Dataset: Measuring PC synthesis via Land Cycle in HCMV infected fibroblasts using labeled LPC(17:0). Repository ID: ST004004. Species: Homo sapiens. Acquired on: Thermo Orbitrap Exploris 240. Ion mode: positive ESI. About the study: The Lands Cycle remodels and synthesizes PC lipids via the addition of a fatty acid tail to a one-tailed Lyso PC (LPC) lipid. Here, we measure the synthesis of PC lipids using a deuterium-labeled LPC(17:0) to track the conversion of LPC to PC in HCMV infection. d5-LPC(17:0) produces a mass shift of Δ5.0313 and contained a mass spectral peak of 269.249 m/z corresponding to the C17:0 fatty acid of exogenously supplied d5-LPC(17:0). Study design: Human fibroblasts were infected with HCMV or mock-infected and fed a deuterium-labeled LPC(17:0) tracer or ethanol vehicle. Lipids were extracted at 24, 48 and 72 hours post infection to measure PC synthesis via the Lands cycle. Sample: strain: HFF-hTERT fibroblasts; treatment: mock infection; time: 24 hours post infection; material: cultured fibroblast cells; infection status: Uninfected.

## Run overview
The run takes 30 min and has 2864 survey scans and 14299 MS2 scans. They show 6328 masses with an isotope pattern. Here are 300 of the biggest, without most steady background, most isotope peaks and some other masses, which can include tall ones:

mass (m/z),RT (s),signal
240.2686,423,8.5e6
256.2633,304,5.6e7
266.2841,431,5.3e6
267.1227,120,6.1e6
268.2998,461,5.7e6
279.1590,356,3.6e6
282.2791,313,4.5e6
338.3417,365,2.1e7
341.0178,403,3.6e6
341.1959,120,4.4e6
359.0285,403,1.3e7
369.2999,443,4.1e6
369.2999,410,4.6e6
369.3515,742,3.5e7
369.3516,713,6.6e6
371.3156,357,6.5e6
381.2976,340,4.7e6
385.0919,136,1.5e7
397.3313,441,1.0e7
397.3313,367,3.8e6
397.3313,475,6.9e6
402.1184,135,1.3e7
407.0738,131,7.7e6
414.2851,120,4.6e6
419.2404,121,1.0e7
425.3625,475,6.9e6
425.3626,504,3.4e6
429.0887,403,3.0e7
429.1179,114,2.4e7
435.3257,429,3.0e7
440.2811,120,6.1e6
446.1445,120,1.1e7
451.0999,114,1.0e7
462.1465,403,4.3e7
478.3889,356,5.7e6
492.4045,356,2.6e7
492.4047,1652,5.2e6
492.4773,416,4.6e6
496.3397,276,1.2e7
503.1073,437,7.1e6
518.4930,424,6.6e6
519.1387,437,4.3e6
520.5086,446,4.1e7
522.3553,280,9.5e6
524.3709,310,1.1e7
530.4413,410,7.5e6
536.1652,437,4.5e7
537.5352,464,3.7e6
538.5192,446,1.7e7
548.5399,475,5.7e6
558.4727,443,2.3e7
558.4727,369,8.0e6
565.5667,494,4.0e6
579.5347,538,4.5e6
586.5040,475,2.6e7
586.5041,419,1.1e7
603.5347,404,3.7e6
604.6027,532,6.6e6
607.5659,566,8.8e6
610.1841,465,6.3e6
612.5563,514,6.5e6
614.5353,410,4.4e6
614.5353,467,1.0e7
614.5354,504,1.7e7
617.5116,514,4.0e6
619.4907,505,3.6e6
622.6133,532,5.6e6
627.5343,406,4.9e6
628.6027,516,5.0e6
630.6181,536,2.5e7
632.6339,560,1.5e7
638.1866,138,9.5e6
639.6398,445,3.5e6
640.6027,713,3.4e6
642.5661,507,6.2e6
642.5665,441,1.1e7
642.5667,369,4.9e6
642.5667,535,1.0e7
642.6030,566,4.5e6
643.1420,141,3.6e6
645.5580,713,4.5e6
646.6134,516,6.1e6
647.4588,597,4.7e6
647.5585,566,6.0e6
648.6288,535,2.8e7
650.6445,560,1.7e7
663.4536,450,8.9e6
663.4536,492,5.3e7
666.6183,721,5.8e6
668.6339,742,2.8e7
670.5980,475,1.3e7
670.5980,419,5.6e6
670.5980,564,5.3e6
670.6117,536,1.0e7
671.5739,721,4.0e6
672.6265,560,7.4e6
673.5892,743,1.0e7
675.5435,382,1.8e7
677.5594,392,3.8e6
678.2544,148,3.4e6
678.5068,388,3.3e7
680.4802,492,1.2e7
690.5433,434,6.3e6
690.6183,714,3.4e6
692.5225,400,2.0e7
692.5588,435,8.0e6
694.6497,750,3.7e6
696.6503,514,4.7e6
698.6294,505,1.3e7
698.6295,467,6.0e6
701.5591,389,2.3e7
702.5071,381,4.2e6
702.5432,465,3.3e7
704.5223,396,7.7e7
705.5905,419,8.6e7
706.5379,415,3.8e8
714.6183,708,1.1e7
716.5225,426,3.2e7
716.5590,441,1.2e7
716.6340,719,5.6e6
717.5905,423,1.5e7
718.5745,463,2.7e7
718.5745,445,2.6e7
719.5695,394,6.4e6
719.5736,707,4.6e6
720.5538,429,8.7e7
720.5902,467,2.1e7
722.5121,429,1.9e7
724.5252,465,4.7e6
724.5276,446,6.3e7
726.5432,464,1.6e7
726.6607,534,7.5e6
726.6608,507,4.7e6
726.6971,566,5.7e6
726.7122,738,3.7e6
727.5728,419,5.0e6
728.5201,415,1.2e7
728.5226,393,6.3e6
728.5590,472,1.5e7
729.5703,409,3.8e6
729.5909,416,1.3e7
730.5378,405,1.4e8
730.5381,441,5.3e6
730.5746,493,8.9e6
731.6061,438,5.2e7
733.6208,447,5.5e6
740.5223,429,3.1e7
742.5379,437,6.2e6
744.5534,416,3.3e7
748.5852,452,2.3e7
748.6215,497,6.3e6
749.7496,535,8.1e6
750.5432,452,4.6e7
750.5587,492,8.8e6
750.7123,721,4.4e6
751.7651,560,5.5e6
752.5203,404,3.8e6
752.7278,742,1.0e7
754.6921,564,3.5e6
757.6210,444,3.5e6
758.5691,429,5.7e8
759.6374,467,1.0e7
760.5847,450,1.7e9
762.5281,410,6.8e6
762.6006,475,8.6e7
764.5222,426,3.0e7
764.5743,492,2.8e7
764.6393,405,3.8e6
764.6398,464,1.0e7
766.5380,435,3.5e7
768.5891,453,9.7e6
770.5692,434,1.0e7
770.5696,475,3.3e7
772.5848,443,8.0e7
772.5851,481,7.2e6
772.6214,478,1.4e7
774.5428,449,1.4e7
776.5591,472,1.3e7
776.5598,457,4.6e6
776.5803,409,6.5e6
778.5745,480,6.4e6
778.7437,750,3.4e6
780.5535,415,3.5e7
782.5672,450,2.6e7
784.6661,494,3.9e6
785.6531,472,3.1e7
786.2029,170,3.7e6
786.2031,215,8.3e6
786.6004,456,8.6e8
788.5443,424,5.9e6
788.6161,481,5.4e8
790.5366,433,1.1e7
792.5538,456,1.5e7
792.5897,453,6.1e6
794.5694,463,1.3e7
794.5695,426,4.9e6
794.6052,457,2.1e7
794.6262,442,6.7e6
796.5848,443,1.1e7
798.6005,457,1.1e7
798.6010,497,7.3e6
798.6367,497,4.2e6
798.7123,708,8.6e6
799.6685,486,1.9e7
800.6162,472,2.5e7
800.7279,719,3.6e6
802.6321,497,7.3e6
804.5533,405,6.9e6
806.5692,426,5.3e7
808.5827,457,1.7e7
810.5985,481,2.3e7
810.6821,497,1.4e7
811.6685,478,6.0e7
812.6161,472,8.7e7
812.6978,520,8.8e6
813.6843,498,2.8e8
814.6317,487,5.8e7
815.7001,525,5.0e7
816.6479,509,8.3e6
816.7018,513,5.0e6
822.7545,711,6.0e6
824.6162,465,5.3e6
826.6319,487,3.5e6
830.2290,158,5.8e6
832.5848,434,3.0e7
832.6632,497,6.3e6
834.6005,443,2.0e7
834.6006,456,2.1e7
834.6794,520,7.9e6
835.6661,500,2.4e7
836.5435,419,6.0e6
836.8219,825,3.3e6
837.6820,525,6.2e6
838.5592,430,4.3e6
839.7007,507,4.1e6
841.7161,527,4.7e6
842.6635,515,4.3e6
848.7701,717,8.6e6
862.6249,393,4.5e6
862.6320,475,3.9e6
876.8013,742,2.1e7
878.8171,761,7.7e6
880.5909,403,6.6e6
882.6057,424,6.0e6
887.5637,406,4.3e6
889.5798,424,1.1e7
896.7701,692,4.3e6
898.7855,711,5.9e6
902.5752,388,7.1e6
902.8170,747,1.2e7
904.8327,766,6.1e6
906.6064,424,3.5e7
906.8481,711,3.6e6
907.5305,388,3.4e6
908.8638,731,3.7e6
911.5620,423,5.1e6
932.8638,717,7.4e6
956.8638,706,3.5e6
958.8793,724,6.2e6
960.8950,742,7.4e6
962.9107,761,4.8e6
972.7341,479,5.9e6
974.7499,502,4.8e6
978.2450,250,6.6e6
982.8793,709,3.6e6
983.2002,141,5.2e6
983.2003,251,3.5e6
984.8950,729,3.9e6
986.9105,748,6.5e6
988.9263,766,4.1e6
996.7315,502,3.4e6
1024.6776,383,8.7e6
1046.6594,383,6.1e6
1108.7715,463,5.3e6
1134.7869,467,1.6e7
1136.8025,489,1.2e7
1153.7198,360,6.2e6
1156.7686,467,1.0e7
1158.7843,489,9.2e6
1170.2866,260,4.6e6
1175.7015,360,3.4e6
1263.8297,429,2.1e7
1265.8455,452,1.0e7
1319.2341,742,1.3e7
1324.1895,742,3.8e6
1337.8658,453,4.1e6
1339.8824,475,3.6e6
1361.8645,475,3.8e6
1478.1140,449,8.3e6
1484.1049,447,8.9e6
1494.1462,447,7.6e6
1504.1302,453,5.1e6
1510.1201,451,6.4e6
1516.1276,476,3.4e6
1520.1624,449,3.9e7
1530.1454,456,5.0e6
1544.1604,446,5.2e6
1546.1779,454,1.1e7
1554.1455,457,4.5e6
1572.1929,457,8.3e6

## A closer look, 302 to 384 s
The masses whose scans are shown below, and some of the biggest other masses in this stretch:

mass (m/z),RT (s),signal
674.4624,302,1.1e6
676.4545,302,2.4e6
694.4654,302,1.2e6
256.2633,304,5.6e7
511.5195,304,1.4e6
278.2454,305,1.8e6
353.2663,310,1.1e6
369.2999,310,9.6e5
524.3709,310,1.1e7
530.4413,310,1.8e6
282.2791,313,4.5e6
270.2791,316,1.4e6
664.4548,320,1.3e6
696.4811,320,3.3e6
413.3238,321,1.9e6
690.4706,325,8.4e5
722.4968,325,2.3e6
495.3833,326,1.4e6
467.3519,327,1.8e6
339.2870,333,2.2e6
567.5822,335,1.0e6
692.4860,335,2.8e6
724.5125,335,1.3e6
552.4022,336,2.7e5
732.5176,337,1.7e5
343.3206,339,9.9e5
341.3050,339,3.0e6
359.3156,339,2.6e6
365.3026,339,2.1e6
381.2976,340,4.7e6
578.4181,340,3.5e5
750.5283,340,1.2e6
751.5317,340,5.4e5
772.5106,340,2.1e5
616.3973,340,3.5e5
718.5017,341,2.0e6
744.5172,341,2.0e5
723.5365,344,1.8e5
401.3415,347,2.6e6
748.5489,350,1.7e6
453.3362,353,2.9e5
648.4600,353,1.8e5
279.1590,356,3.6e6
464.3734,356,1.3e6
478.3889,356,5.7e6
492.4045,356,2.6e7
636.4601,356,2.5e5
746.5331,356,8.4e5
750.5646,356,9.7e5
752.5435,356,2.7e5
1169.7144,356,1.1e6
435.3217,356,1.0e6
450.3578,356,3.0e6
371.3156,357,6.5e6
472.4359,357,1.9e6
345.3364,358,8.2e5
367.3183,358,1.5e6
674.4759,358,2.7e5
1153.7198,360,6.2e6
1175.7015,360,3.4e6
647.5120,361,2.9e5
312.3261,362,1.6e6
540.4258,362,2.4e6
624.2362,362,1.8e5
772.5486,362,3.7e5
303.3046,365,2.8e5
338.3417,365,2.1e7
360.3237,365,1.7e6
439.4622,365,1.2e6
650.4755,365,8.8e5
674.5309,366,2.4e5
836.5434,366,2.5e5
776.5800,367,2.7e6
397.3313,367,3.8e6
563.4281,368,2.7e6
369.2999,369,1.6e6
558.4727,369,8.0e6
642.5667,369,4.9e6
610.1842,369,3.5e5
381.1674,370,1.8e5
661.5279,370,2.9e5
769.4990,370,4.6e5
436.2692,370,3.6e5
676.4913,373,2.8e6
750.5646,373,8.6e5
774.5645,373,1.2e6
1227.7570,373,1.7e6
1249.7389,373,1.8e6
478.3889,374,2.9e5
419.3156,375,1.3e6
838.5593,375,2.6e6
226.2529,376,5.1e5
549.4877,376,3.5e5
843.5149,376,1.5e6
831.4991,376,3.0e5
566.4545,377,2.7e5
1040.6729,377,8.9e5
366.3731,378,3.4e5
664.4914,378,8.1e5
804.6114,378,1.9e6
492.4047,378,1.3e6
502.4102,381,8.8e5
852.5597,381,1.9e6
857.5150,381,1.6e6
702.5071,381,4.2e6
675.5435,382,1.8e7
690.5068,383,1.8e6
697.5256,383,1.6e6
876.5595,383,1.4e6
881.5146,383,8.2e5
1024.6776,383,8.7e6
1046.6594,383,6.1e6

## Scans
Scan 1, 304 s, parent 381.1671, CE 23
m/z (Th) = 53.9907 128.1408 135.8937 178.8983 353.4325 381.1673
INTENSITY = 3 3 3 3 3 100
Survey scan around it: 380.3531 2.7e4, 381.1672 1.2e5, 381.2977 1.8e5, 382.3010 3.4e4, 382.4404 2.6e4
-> Best ion formula, uncertain: C21H26NaO5+. This ion alone may not settle the call. The spectrum may be mixed.

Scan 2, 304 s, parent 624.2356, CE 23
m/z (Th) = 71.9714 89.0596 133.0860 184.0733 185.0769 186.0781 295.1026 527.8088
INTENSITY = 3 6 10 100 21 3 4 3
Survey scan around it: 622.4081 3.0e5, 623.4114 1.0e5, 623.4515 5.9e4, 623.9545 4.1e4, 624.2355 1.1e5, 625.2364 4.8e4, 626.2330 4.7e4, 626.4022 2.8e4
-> Unassigned.

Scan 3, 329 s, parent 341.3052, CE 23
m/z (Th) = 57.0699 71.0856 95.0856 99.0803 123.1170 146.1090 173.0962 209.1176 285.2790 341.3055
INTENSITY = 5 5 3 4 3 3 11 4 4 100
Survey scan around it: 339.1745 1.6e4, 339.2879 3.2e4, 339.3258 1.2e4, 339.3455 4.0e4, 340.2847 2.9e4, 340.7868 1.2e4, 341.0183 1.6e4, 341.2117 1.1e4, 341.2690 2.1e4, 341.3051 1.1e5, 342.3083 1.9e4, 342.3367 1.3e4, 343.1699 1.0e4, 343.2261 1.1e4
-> Ion formula C21H41O3+; adduct and structure open.
Peak assignments: m/z 57.0699 C4H9+; m/z 71.0856 C5H11+; m/z 95.0856 C7H11+; m/z 99.0803 C6H11O+; m/z 123.1170 C9H15+; m/z 146.1090 C11H14+•; m/z 285.2790 C18H37O2+ loss of C3H4O; m/z 341.3055 precursor

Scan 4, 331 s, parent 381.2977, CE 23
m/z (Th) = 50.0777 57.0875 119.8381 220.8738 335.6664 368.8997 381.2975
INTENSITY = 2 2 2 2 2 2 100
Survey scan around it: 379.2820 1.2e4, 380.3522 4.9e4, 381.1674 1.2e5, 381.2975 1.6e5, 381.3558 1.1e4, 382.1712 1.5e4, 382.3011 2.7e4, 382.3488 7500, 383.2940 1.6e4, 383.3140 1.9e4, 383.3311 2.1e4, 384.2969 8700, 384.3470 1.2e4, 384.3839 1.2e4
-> Best ion formula, uncertain: C21H42NaO4+. This ion alone may not settle the call.

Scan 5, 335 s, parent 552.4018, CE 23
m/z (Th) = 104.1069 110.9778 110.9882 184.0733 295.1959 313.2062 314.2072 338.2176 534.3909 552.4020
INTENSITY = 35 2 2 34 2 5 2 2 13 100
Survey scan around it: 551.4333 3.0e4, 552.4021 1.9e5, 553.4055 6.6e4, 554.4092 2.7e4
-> LPC 20:0, C28H58NO7P, [M+H]+; lysophosphatidylcholine by its class-specific fragments. Branching and the place of the chain on the backbone are not determined.
Peak assignments: m/z 104.1069 C5H14NO+; m/z 184.0733 C5H15NO4P+; m/z 534.3909 C28H57NO6P+ loss of H2O; m/z 552.4020 precursor

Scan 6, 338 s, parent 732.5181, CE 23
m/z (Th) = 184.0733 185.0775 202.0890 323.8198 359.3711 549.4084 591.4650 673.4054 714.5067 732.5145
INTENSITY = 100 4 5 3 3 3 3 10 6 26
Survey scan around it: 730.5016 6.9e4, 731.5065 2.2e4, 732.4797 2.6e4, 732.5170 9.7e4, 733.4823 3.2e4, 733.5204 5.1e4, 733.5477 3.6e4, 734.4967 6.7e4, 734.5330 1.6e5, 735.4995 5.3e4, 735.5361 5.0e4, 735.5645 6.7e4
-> Best ion formula, uncertain: C39H75NO9P+. This scan alone may not settle the call.
Peak assignments: m/z 184.0733 C5H15NO4P+; m/z 714.5067 C39H73NO8P+ loss of H2O; m/z 732.5145 precursor

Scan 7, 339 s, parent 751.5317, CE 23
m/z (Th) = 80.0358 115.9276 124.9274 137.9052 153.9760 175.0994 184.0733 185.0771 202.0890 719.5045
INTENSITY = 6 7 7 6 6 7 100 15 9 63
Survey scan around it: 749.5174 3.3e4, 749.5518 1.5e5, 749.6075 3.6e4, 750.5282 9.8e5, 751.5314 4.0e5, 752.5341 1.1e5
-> Best ion formula, uncertain: C39H77NO10P+. What was isolated is the M+1 isotope of that ion.

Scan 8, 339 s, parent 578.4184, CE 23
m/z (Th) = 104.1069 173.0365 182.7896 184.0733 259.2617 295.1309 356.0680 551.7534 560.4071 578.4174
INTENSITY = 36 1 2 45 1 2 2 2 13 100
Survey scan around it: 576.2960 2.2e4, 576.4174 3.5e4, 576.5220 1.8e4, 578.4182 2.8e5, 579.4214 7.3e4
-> Lipid: LPC 22:1 (C30H60NO7P, [M+H]+).
Peak assignments: m/z 104.1069 C5H14NO+; m/z 184.0733 C5H15NO4P+; m/z 560.4071 C30H59NO6P+ loss of H2O; m/z 578.4174 precursor

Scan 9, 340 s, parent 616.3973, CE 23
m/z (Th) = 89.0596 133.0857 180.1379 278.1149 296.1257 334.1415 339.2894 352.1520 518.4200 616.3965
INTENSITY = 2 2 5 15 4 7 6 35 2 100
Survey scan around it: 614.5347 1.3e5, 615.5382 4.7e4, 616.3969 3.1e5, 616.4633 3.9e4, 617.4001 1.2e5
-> Formula candidates: C32H59NO8P+ 0.83. Under C32H59NO8P+: assigned ions: 518.4200 C32H56NO4+, 352.1520 C14H27NO7P+, 339.2894 C21H39O3+, 334.1415 C14H25NO6P+, 296.1257 C11H23NO6P+, 278.1149 C11H21NO5P+, 180.1379 C11H18NO+.

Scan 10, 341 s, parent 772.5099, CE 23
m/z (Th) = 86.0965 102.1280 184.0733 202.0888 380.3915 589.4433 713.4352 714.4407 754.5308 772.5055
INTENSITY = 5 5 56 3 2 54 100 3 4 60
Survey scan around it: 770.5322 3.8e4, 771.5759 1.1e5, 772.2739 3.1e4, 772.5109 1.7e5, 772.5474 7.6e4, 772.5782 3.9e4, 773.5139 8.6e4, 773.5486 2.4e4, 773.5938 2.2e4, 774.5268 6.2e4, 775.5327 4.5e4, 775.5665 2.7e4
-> Best ion formula, uncertain: C39H76NNaO10P+. This ion alone may not settle the call.
Peak assignments: m/z 86.0965 C5H12N+; m/z 102.1280 C6H16N+; m/z 589.4433 C34H62NaO6+ loss of C5H14NO4P; m/z 713.4352 C36H67NaO10P+ loss of C3H9N; m/z 772.5055 precursor

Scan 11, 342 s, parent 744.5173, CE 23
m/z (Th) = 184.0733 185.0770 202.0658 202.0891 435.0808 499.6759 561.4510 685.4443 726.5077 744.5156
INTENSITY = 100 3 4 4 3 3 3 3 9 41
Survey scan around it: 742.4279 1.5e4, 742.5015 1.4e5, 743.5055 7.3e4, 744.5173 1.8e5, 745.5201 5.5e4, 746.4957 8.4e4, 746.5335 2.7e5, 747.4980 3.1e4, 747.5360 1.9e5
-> Likely the lipid PC 32:3;O (C40H74NO9P, [M+H]+).
Peak assignments: m/z 184.0733 C5H15NO4P+; m/z 726.5077 C40H73NO8P+ loss of H2O; m/z 744.5156 precursor

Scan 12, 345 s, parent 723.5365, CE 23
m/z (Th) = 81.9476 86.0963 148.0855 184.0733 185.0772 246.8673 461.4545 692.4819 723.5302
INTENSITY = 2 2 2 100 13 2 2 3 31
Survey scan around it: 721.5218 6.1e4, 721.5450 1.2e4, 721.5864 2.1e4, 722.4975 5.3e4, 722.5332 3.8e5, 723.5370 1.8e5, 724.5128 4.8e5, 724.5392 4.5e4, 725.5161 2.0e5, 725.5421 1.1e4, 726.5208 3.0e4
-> A weak lead: PC 30:0;O, C38H76NO9P, [M+H]+. What was isolated is the M+1 isotope of that ion.

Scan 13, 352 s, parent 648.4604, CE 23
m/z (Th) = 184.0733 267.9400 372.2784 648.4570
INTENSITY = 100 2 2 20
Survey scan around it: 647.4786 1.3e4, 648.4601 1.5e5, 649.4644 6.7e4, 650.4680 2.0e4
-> Level 3: PC 26:1 | C34H66NO8P | [M+H]+.
Peak assignments: m/z 184.0733 C5H15NO4P+; m/z 648.4570 precursor

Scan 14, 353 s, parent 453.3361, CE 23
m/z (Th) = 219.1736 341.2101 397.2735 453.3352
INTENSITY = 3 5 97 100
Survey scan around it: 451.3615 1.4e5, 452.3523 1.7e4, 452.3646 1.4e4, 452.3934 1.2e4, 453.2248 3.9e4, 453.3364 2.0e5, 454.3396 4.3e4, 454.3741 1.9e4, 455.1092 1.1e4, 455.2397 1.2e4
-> Ion formula C30H45O3+; adduct and structure open.
Peak assignments: m/z 341.2101 C22H29O3+ loss of C8H16; m/z 397.2735 C26H37O3+ loss of C4H8; m/z 453.3352 precursor

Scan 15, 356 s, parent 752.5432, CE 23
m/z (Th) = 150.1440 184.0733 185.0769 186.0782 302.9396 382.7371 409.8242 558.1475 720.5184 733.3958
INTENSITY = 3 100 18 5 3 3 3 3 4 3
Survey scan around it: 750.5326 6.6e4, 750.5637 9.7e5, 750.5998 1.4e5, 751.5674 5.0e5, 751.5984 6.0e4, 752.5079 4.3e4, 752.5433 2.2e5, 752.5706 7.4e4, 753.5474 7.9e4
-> Best ion formula, uncertain: C39H79NO10P+. This ion alone may not settle the call.
Peak assignments: m/z 184.0733 C5H15NO4P+; m/z 720.5184 C38H75NO9P+ loss of CH4O

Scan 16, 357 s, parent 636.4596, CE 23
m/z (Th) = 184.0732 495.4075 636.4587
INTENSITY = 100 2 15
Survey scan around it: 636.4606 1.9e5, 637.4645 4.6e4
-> Fragments are those of a phosphatidylcholine. Mass fits PC 25:0, C33H66NO8P, as [M+H]+. Sum composition; the individual chains are not resolved.
Peak assignments: m/z 184.0732 C5H15NO4P+; m/z 636.4587 precursor

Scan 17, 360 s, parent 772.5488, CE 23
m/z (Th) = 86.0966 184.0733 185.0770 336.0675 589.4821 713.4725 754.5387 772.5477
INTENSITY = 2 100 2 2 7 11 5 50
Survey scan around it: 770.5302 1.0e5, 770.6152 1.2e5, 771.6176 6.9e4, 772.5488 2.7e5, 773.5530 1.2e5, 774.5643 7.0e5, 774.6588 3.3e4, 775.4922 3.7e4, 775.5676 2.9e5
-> Likely the lipid PC 34:3;O (C42H78NO9P, [M+H]+).
Peak assignments: m/z 184.0733 C5H15NO4P+; m/z 589.4821 C37H65O5+ loss of C5H14NO4P; m/z 754.5387 C42H77NO8P+ loss of H2O; m/z 772.5477 precursor

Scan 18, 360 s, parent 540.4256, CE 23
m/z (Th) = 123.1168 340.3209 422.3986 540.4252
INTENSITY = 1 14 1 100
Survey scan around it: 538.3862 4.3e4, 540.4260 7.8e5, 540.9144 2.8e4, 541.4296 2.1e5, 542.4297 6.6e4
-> Ion C31H58NO6+, likely [M+H]+ of C31H57NO6; structure open. Likely class: Fatty Acyls.
Peak assignments: m/z 123.1168 C9H15+; m/z 340.3209 C21H42NO2+; m/z 540.4252 precursor
Ranked candidates for C31H57NO6 [M+H]+: CCCCCCCCCCCCCCCC(=O)OCCN1C(C)(C)CC(OC(=O)CCC(=O)O)CC1(C)C (in silico): 22%; other: 78%

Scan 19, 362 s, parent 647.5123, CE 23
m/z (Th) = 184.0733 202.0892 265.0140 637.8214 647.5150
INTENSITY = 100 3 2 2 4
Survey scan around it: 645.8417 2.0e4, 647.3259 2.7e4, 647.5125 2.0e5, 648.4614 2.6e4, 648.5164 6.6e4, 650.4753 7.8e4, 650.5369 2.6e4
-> Fragments are those of a sphingomyelin. Mass fits SM 30:1;O2, C35H71N2O6P, as [M+H]+.
Peak assignments: m/z 184.0733 C5H15NO4P+; m/z 647.5150 precursor

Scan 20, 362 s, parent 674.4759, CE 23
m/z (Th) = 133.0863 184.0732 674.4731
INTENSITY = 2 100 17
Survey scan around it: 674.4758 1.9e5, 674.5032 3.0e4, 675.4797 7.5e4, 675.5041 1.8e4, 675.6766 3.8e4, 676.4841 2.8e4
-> PC 28:2, C36H68NO8P, [M+H]+; phosphatidylcholine by its class-specific fragments.
Peak assignments: m/z 184.0732 C5H15NO4P+; m/z 674.4731 precursor

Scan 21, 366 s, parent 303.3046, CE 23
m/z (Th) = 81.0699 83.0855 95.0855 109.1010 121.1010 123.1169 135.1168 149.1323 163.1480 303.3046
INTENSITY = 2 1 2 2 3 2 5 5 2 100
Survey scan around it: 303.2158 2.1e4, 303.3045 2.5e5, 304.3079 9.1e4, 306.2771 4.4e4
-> Ion formula C22H39+; adduct and structure open. May be an in-source fragment.
Peak assignments: m/z 81.0699 C6H9+; m/z 83.0855 C6H11+; m/z 95.0855 C7H11+; m/z 109.1010 C8H13+ loss of C14H26; m/z 121.1010 C9H13+ loss of C13H26; m/z 123.1169 C9H15+ loss of C13H24; m/z 135.1168 C10H15+ loss of C12H24; m/z 149.1323 C11H17+ loss of C11H22; m/z 163.1480 C12H19+ loss of C10H20; m/z 303.3046 precursor

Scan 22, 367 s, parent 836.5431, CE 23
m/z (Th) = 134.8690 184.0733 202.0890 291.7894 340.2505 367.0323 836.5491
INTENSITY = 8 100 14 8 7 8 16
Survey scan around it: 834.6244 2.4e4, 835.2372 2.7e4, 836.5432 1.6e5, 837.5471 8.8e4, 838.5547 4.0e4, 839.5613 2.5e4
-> Best ion formula, uncertain: C46H79NO10P+.
Peak assignments: m/z 184.0733 C5H15NO4P+; m/z 836.5491 precursor

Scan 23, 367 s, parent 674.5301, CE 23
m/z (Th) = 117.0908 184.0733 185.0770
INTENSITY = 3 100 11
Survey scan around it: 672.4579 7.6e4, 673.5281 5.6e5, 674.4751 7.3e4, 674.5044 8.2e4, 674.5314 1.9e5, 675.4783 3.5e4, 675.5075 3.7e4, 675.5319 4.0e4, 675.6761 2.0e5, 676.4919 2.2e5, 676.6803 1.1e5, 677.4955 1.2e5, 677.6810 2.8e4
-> Likely the lipid SM 32:2;O2 (C37H73N2O6P, [M+H]+). What was isolated is the M+1 isotope of that ion.

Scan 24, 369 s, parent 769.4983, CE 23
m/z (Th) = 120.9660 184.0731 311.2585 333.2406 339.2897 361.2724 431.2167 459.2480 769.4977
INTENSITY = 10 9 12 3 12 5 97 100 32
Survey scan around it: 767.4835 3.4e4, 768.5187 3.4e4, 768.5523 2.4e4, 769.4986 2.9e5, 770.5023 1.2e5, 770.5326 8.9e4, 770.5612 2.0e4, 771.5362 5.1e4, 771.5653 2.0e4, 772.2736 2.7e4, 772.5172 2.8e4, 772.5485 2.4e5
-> Ion C40H75NaO10P+, likely [M+Na]+ of C40H75O10P; structure open. Likely class: Glycerophospholipids.
Peak assignments: m/z 311.2585 C19H35O3+; m/z 339.2897 C21H39O3+; m/z 431.2167 C19H37NaO7P+; m/z 459.2480 C21H41NaO7P+; m/z 769.4977 precursor

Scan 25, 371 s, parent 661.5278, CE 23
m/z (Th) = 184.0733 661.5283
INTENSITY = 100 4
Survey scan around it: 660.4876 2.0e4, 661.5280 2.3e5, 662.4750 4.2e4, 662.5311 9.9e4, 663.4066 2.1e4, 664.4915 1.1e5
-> SM 31:1;O2, C36H73N2O6P, [M+H]+; sphingomyelin by its class-specific fragments.
Peak assignments: m/z 184.0733 C5H15NO4P+; m/z 661.5283 precursor

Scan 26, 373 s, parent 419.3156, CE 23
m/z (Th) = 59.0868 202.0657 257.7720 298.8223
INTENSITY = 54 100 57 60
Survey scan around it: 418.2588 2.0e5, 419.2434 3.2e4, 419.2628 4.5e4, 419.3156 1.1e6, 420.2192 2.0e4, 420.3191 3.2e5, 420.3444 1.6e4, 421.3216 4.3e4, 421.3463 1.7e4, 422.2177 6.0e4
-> Best ion formula, uncertain: C26H43O4+. This scan alone may not settle the call. Some main peaks are unassigned, so the spectrum may be mixed.

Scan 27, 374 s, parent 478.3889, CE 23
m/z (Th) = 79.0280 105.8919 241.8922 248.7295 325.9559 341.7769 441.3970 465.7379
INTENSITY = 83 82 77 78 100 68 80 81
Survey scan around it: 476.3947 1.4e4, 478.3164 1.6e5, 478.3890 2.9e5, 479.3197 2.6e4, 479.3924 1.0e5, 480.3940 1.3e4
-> Best ion formula, uncertain: C29H52NO4+. This scan alone may not settle the call. Some main peaks are unassigned, so the spectrum may be mixed.

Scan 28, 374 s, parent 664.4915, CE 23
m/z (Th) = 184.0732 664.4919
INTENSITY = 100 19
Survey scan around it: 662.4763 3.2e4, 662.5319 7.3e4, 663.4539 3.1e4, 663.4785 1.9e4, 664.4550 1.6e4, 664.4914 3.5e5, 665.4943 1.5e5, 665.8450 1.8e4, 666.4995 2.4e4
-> Ion C35H71NO8P+, likely [M+H]+ of C35H70NO8P; structure open. Likely class: Glycerophospholipids.
Peak assignments: m/z 184.0732 C5H15NO4P+; m/z 664.4919 precursor

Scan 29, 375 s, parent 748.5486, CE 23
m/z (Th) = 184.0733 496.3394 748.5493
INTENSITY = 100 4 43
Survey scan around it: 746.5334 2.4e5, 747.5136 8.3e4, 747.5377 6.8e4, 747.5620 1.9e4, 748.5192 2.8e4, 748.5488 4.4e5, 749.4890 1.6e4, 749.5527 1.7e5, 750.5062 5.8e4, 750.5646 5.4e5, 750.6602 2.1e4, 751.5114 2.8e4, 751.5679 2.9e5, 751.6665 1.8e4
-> A weak lead: PC 32:1;O, C40H78NO9P, [M+H]+.
Peak assignments: m/z 184.0733 C5H15NO4P+; m/z 496.3394 C24H51NO7P+; m/z 748.5493 precursor

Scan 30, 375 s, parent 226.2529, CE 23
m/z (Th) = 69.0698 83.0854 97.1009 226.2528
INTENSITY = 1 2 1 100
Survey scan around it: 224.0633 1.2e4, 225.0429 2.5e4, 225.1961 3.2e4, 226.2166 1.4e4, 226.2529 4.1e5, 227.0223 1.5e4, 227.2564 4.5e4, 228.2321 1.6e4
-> Ion formula C15H32N+; adduct and structure open.
Peak assignments: m/z 69.0698 C5H9+ loss of C10H23N; m/z 83.0854 C6H11+ loss of C9H21N; m/z 97.1009 C7H13+ loss of C8H19N; m/z 226.2528 precursor

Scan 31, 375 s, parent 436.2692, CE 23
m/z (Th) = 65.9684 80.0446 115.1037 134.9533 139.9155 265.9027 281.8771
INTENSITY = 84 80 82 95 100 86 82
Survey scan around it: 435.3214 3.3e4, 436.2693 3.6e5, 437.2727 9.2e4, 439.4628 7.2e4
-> Best ion formula, uncertain: C24H38NO6+. This ion alone may not settle the call. Some main peaks are unassigned, so the spectrum may be mixed.

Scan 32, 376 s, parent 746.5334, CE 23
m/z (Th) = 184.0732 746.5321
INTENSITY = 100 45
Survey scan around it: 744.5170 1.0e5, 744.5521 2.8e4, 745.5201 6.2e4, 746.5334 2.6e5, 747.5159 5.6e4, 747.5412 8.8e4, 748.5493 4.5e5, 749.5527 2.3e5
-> Ion C40H77NO9P+, likely [M+H]+ of C40H76NO9P; structure open.
Peak assignments: m/z 184.0732 C5H15NO4P+; m/z 746.5321 precursor

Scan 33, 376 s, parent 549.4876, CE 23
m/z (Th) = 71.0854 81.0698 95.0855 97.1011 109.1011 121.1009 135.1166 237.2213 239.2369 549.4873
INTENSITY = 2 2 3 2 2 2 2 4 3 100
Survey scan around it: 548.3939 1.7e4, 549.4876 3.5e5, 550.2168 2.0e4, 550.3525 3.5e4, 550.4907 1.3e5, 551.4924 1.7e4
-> Ion formula C35H65O4+; adduct and structure open. Likely class: Glycerolipids.
Peak assignments: m/z 71.0854 C5H11+; m/z 81.0698 C6H9+; m/z 95.0855 C7H11+; m/z 97.1011 C7H13+; m/z 109.1011 C8H13+; m/z 121.1009 C9H13+; m/z 135.1166 C10H15+; m/z 237.2213 C16H29O+; m/z 239.2369 C16H31O+; m/z 549.4873 precursor

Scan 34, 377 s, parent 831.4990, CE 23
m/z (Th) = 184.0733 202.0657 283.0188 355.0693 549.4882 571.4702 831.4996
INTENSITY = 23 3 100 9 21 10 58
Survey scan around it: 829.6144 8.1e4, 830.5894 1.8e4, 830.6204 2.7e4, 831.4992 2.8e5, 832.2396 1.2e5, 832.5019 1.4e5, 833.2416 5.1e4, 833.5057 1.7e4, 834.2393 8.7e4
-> Ion C41H77NaO13P+, likely [M+Na]+ of C41H77O13P; structure open. Likely class: Glycerophospholipids.
Peak assignments: m/z 283.0188 C6H13NaO9P+; m/z 549.4882 C35H65O4+; m/z 831.4996 precursor

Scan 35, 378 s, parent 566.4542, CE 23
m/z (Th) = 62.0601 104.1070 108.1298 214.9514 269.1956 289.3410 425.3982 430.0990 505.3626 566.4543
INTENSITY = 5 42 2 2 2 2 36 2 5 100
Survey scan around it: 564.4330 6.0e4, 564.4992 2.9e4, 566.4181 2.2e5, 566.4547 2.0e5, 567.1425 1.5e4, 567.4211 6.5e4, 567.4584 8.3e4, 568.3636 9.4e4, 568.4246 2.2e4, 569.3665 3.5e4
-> A weak lead: LPC O-22:0, C30H64NO6P, [M+H]+. The spectrum may be mixed.
Peak assignments: m/z 62.0601 C2H8NO+; m/z 104.1070 C5H14NO+; m/z 425.3982 C27H53O3+; m/z 566.4543 precursor

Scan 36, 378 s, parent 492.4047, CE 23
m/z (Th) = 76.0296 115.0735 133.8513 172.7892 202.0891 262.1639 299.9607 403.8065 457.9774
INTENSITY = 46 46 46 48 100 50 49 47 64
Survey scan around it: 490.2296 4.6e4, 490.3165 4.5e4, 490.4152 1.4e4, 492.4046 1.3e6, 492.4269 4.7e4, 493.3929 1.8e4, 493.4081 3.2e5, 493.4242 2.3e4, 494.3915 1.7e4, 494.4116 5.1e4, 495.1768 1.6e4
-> Best ion formula, uncertain: C30H54NO4+. This scan alone may not settle the call. Some main peaks are unassigned, so the spectrum may be mixed.

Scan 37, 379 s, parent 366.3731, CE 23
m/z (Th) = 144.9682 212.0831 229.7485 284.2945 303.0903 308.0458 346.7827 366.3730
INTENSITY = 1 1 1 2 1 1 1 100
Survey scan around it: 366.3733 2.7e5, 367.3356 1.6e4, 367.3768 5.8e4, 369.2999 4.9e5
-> Best ion formula, uncertain: C24H48NO+.

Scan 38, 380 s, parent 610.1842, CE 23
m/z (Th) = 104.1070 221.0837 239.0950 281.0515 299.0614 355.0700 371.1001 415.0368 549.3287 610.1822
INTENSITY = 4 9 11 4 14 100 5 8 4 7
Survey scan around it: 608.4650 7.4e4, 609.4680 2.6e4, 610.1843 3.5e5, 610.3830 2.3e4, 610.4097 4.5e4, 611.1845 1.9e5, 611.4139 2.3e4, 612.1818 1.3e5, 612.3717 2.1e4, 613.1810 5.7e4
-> Reads as siloxane background ion.

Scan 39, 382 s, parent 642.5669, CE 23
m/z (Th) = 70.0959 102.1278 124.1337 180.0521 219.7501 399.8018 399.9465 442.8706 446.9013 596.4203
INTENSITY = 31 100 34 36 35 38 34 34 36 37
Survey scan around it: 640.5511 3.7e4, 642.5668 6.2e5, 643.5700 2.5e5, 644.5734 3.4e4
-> Best ion formula, uncertain: C38H76NO6+. This scan alone may not settle the call. Some main peaks are unassigned, so the spectrum may be mixed.

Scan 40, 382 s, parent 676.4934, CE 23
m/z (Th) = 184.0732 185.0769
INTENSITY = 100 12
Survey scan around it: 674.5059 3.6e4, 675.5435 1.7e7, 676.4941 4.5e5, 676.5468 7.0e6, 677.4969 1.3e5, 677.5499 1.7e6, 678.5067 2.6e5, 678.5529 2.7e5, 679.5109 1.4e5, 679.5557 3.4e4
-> Lipid PC 28:1 (C36H70NO8P, [M+H]+); chains and positions are not fixed.
Peak assignments: m/z 184.0732 C5H15NO4P+

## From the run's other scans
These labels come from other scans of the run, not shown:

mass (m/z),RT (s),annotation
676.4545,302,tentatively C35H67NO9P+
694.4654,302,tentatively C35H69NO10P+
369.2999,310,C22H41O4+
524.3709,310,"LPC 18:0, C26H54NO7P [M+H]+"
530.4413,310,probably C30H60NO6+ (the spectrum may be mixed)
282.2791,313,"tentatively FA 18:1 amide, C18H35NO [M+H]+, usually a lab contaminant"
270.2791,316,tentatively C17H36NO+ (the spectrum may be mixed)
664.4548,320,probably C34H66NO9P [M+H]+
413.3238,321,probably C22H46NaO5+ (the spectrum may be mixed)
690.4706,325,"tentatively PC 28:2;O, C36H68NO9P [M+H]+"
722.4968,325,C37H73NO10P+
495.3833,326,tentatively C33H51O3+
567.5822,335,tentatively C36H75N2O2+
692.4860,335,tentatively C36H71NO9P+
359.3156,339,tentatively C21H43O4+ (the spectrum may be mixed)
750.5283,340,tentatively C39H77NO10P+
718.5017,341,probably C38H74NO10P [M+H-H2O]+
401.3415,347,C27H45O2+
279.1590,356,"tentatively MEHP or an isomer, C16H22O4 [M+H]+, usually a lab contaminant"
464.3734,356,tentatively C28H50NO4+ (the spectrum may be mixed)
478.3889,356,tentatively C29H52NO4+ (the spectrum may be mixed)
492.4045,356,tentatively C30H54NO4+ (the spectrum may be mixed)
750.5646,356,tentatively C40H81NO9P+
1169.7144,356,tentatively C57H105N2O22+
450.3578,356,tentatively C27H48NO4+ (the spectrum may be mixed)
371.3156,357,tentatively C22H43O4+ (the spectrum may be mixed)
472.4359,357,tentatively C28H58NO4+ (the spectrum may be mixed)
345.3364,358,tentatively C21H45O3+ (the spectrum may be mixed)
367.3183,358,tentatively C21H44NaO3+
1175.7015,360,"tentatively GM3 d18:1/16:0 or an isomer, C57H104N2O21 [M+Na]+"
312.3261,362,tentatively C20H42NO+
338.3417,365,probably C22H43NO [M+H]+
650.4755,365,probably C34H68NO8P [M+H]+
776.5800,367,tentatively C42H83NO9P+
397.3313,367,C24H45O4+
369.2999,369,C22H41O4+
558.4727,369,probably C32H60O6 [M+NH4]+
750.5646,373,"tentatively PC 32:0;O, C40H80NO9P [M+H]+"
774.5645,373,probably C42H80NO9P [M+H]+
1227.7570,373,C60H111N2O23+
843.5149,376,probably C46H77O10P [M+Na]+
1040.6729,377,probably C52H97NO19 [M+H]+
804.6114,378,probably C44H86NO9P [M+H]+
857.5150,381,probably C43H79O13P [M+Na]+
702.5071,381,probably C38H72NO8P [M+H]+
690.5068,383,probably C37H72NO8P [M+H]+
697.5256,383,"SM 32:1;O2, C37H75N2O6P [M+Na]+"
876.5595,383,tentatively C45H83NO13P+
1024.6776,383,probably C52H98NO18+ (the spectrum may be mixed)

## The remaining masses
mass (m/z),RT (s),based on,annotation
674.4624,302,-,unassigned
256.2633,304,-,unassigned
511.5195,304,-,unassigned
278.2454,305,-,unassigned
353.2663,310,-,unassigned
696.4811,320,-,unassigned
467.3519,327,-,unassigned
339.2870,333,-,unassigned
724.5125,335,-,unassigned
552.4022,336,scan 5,"LPC 20:0, C28H58NO7P [M+H]+"
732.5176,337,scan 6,tentatively C39H75NO9P+
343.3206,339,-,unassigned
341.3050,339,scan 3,C21H41O3+
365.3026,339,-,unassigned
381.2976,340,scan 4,tentatively C21H42NaO4+
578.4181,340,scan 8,"LPC 22:1, C30H60NO7P [M+H]+"
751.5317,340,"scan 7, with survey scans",probably an isotope peak of 750.5283
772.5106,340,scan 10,tentatively C39H76NNaO10P+
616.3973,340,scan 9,unassigned
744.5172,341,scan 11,"likely PC 32:3;O, C40H74NO9P [M+H]+"
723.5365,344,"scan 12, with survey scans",probably an isotope peak of 722.5331
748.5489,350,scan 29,"tentatively PC 32:1;O, C40H78NO9P [M+H]+"
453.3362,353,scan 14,C30H45O3+
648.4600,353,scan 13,"PC 26:1, C34H66NO8P [M+H]+"
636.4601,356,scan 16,"PC 25:0, C33H66NO8P [M+H]+"
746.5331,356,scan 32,probably C40H76NO9P [M+H]+
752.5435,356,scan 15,tentatively C39H79NO10P+
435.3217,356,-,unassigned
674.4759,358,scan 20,"PC 28:2, C36H68NO8P [M+H]+"
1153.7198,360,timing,probably [M+H]+ of the molecule that gives 1175.7015 (tentatively GM3 d18:1/16:0 or an isomer)
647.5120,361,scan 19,"SM 30:1;O2, C35H71N2O6P [M+H]+"
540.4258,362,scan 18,probably C31H57NO6 [M+H]+
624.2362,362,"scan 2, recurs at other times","unassigned (perhaps background, or a peak's tail)"
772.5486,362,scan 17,"likely PC 34:3;O, C42H78NO9P [M+H]+"
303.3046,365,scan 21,C22H39+
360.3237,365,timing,probably [M+Na]+ of the molecule that gives 338.3417 (C22H43NO)
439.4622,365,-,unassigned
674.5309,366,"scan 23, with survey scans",probably an isotope peak of 673.5279
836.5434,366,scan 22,tentatively C46H79NO10P+
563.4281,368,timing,probably [M+Na]+ of the molecule that gives 558.4727 (C32H60O6)
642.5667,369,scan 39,tentatively C38H76NO6+ (the spectrum may be mixed)
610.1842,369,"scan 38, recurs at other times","probably a siloxane background ion (perhaps background, or a peak's tail)"
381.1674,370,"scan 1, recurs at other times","tentatively C21H26NaO5+ (the spectrum may be mixed) (perhaps background, or a peak's tail)"
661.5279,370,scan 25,"SM 31:1;O2, C36H73N2O6P [M+H]+"
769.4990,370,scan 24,probably C40H75O10P [M+Na]+
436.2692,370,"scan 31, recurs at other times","tentatively C24H38NO6+ (the spectrum may be mixed) (perhaps background, or a peak's tail)"
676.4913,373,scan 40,"PC 28:1, C36H70NO8P [M+H]+"
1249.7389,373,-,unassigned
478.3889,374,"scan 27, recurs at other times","tentatively C29H52NO4+ (the spectrum may be mixed) (perhaps background, or a peak's tail)"
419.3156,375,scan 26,tentatively C26H43O4+ (the spectrum may be mixed)
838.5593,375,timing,probably [M+NH4]+ of the molecule that gives 843.5149 (C46H77O10P)
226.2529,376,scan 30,C15H32N+
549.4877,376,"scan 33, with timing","C35H65O4+, probably an in-source fragment of the molecule that gives 831.4991 (C41H77O13P)"
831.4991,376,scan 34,probably C41H77O13P [M+Na]+
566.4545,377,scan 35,"tentatively LPC O-22:0, C30H64NO6P [M+H]+ (the spectrum may be mixed)"
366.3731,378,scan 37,tentatively C24H48NO+
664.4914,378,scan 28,probably C35H70NO8P [M+H]+
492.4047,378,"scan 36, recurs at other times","tentatively C30H54NO4+ (the spectrum may be mixed) (perhaps background, or a peak's tail)"
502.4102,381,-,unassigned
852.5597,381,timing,probably [M+NH4]+ of the molecule that gives 857.5150 (C43H79O13P)
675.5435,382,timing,probably [M+H]+ of the molecule that gives 697.5256 (SM 32:1;O2)
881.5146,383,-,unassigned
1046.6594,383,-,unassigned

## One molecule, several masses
- At 360 s, 2 masses probably come from one molecule, tentatively GM3 d18:1/16:0 or an isomer (C57H104N2O21): 1175.7015 [M+Na]+ and 1153.7198 [M+H]+.
- At 365 s, 2 masses probably come from one molecule, C22H43NO: 338.3417 [M+H]+ and 360.3237 [M+Na]+.
- At 369 s, 2 masses probably come from one molecule, C32H60O6: 558.4727 [M+NH4]+ and 563.4281 [M+Na]+.
- At 376 s, 2 masses probably come from one molecule, C46H77O10P: 843.5149 [M+Na]+ and 838.5593 [M+NH4]+.
- At 376 s, 2 masses probably come from one molecule, C41H77O13P: 831.4991 [M+Na]+ and 549.4877 fragment.
- At 381 s, 2 masses probably come from one molecule, C43H79O13P: 857.5150 [M+Na]+ and 852.5597 [M+NH4]+.
- At 383 s, 2 masses probably come from one molecule, SM 32:1;O2 (C37H75N2O6P): 697.5256 [M+Na]+ and 675.5435 [M+H]+.